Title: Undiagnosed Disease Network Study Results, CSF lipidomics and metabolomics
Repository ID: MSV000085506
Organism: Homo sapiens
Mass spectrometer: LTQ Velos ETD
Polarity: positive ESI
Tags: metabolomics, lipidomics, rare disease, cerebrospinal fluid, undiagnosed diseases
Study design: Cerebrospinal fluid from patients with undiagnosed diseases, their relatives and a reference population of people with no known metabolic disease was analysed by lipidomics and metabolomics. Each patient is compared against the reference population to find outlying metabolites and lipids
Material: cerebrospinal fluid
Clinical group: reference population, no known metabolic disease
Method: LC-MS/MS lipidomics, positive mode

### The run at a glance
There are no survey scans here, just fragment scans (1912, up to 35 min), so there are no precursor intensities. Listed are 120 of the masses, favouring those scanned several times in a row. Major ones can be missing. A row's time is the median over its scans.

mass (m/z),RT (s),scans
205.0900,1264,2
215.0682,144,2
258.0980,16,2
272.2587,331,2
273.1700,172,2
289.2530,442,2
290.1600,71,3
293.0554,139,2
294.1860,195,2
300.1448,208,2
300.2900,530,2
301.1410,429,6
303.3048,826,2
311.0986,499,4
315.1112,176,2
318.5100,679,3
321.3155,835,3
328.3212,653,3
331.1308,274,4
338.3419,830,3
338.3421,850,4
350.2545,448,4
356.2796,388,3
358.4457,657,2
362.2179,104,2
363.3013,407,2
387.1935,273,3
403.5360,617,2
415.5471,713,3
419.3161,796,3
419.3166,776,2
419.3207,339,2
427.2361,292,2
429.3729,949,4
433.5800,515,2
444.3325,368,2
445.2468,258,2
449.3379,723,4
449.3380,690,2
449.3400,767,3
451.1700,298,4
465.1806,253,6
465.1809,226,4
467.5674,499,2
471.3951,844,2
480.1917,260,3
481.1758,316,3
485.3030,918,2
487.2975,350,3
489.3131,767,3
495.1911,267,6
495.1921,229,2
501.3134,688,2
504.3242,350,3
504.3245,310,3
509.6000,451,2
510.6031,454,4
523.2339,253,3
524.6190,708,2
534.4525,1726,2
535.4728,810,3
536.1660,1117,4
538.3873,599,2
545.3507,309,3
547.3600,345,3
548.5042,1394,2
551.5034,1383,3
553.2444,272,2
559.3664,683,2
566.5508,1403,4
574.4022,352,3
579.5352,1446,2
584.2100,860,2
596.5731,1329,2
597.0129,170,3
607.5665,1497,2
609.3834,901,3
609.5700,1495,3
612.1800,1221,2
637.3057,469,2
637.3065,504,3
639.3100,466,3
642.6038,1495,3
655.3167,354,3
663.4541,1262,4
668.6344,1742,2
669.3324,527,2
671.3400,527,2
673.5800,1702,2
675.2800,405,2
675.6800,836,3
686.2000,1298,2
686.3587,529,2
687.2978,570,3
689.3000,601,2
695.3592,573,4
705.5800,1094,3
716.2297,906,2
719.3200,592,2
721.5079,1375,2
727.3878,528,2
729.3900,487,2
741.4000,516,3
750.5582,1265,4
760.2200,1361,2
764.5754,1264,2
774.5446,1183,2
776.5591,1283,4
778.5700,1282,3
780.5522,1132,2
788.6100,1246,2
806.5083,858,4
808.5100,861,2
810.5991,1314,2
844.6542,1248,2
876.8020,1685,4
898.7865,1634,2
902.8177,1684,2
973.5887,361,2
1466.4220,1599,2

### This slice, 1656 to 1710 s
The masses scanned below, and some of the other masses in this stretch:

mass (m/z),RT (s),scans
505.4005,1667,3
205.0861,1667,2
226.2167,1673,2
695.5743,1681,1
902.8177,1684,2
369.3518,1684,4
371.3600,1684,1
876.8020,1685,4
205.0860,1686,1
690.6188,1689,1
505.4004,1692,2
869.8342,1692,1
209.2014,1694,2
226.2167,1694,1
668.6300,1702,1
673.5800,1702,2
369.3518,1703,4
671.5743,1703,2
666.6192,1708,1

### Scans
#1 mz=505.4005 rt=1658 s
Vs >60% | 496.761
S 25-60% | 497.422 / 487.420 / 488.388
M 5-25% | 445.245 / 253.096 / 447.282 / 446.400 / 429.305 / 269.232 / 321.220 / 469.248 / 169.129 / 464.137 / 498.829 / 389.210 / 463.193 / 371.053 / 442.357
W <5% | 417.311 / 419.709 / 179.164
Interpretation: Best ion formula, uncertain: C30H53N2O4+. This scan alone may not settle the call. Some main peaks are unassigned, so the spectrum may be mixed.

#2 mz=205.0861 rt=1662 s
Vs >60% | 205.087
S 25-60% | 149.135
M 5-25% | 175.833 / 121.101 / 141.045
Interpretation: Best ion formula, uncertain: C12H13O3+. This scan alone may not settle the call.

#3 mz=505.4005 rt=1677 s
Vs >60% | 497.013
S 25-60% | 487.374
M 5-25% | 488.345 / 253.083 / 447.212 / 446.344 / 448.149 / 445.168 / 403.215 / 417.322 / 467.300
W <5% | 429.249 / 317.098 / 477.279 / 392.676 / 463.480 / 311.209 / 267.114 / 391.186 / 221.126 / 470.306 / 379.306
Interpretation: The ion is C30H53N2O4+. This scan alone may not settle the call. Some main peaks are unassigned, so the spectrum may be mixed.

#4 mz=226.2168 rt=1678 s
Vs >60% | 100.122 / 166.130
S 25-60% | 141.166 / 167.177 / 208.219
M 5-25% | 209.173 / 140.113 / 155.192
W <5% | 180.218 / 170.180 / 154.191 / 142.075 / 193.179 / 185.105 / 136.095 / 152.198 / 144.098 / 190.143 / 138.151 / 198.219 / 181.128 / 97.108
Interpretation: Best ion formula, uncertain: C14H28NO+. This scan alone may not settle the call. Some main peaks are unassigned, so the spectrum may be mixed.

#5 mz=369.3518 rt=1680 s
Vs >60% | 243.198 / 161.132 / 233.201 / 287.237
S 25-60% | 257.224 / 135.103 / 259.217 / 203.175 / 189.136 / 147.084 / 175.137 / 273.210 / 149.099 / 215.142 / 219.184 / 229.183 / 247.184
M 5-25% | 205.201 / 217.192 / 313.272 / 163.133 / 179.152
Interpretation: Best ion formula, uncertain: C27H45+. This scan alone may not settle the call. Some main peaks are unassigned, so the spectrum may be mixed.

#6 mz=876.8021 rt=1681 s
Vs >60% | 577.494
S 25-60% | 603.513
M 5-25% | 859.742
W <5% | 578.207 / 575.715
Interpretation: Best ion formula, uncertain: C55H106NO6+. Some main peaks are unassigned, so the spectrum may be mixed.

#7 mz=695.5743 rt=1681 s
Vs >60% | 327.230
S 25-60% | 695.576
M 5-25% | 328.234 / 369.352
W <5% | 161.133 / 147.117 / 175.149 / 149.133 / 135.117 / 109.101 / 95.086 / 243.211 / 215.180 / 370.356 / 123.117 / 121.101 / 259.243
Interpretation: Probably CE 20:4, C47H76O2, as [M+Na]+.
Annotated peaks: 147.117 C11H15+; 161.133 C12H17+; 327.230 C20H32NaO2+; 369.352 C27H45+; 695.576 C47H76NaO2+ precursor

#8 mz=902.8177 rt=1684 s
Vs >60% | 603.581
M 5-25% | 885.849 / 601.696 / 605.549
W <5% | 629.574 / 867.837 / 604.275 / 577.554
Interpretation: The ion is C57H108NO6+. This scan alone may not settle the call.

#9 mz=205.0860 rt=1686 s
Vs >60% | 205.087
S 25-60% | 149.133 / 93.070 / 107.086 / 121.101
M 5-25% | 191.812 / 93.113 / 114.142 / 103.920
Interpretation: Best ion formula, uncertain: C12H13O3+.

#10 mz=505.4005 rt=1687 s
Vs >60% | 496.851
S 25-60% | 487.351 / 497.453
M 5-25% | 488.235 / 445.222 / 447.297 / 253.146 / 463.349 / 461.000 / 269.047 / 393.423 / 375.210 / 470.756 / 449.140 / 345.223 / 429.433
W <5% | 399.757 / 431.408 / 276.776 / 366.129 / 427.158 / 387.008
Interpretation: The ion is C30H53N2O4+. This scan alone may not settle the call. Some main peaks are unassigned, so the spectrum may be mixed.

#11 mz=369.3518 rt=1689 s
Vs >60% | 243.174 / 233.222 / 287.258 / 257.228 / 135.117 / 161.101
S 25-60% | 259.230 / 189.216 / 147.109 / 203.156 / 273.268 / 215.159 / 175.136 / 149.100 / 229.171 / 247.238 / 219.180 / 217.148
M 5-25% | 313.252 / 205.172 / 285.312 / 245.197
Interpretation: Best ion formula, uncertain: C27H45+. This scan alone may not settle the call. Some main peaks are unassigned, so the spectrum may be mixed.

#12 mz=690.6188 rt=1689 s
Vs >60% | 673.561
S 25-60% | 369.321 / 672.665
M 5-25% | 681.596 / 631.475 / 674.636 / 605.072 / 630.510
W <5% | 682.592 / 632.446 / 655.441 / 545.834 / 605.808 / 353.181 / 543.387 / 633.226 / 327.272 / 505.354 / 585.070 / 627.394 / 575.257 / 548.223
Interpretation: Best ion formula, uncertain: C47H80NO2+. This scan alone may not settle the call. Some main peaks are unassigned, so the spectrum may be mixed.

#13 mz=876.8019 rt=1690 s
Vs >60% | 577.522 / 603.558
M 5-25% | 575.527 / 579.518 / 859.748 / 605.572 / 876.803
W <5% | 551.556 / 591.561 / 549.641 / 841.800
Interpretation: C55H106NO6+; most likely C55H102O6 as [M+NH4]+. No structure assigned. Likely class: Glycerolipids. This scan alone may not settle the call.
Annotated peaks: 575.527 C34H71O6+; 577.522 C37H69O4+; 603.558 C36H75O6+; 876.803 C55H106NO6+ precursor

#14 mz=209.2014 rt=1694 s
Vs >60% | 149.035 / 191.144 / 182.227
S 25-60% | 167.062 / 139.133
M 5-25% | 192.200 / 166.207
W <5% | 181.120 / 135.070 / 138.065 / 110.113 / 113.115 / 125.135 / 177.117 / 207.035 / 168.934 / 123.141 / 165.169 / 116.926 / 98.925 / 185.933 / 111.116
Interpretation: The ion is C13H25N2+. This scan alone may not settle the call. Some main peaks are unassigned, so the spectrum may be mixed.

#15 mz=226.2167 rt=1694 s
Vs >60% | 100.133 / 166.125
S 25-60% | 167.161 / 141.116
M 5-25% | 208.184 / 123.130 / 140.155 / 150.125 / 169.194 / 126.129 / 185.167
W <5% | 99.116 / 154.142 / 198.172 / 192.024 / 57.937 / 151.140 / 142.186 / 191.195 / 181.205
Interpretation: Best ion formula, uncertain: C14H28NO+. This scan alone may not settle the call. Some main peaks are unassigned, so the spectrum may be mixed.

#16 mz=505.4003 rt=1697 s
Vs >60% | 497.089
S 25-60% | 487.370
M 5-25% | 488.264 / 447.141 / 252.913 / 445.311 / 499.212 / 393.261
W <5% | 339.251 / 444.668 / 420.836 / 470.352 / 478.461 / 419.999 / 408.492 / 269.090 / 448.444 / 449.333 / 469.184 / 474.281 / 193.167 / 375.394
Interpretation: Best ion formula, uncertain: C30H53N2O4+. This scan alone may not settle the call. Some main peaks are unassigned, so the spectrum may be mixed.

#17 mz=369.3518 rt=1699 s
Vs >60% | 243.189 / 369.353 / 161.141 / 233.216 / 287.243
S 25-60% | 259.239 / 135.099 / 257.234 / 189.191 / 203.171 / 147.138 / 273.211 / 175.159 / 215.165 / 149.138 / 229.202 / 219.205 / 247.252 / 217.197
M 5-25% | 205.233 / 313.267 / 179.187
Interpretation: The ion is C27H45+. This scan alone may not settle the call. Some main peaks are unassigned, so the spectrum may be mixed.

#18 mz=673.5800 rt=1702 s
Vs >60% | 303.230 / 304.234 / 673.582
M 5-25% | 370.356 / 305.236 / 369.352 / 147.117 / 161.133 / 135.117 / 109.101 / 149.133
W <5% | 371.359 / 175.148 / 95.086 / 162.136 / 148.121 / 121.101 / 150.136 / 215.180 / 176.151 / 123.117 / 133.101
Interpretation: Probably CE 18:2, C45H76O2, as [M+Na]+. What was isolated is the M+2 isotope of that ion.

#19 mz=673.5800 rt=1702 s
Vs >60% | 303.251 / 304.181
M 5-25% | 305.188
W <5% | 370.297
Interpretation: Best ion formula, uncertain: C45H76NaO2+. What was isolated is the M+2 isotope of that ion.

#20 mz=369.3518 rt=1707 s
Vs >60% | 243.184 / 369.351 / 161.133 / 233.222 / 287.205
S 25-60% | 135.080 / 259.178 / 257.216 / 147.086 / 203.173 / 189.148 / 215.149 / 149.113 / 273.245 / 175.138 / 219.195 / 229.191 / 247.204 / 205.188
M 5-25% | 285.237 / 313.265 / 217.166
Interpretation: The ion is C27H45+. This scan alone may not settle the call. Some main peaks are unassigned, so the spectrum may be mixed.

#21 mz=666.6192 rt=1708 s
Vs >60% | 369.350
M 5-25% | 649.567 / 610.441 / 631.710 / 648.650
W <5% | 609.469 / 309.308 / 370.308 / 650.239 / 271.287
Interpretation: Fragments are those of a cholesteryl ester. Mass fits CE 18:2, C45H76O2, as [M+NH4]+.

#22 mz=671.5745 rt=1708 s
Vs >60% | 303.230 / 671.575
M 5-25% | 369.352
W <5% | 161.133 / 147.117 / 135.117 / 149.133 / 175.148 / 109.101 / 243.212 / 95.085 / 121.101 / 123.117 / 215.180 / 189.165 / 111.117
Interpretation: Comes out with scan 21, and the two masses fit one molecule, C45H76O2, as [M+NH4]+ there and [M+Na]+ here. Tentatively the lipid CE 18:2 (C45H76O2, [M+Na]+).
Annotated peaks: 161.133 C12H17+; 303.230 C18H32NaO2+; 369.352 C27H45+; 671.575 C45H76NaO2+ precursor

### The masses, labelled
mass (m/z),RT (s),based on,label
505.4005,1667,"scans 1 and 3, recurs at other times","tentatively C30H53N2O4+ (the spectrum may be mixed) (perhaps background, or a peak's tail)"
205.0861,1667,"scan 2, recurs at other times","tentatively C12H13O3+ (perhaps background, or a peak's tail)"
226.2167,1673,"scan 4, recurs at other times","tentatively C14H28NO+ (the spectrum may be mixed) (perhaps background, or a peak's tail)"
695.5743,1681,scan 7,"likely CE 20:4, C47H76O2 [M+Na]+"
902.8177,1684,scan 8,probably C57H108NO6+
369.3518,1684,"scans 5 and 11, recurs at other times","tentatively C27H45+ (the spectrum may be mixed) (perhaps background, or a peak's tail)"
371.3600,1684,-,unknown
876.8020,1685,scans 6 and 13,probably C55H102O6 [M+NH4]+
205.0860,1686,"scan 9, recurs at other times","tentatively C12H13O3+ (perhaps background, or a peak's tail)"
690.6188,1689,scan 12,tentatively C47H80NO2+ (the spectrum may be mixed)
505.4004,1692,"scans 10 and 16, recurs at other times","probably C30H53N2O4+ (the spectrum may be mixed) (perhaps background, or a peak's tail)"
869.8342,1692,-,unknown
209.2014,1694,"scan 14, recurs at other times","probably C13H25N2+ (the spectrum may be mixed) (perhaps background, or a peak's tail)"
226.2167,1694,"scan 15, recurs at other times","tentatively C14H28NO+ (the spectrum may be mixed) (perhaps background, or a peak's tail)"
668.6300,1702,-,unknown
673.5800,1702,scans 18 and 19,perhaps an isotope peak of C45H76NaO2+
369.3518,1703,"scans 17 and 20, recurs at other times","probably C27H45+ (the spectrum may be mixed) (perhaps background, or a peak's tail)"
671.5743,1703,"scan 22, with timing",probably [M+Na]+ of the molecule that gives 666.6192 (CE 18:2)
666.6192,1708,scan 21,"CE 18:2, C45H76O2 [M+NH4]+"

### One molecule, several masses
- At 1708 s, 2 masses probably come from one molecule, CE 18:2 (C45H76O2): 666.6192 [M+NH4]+ and 671.5743 [M+Na]+.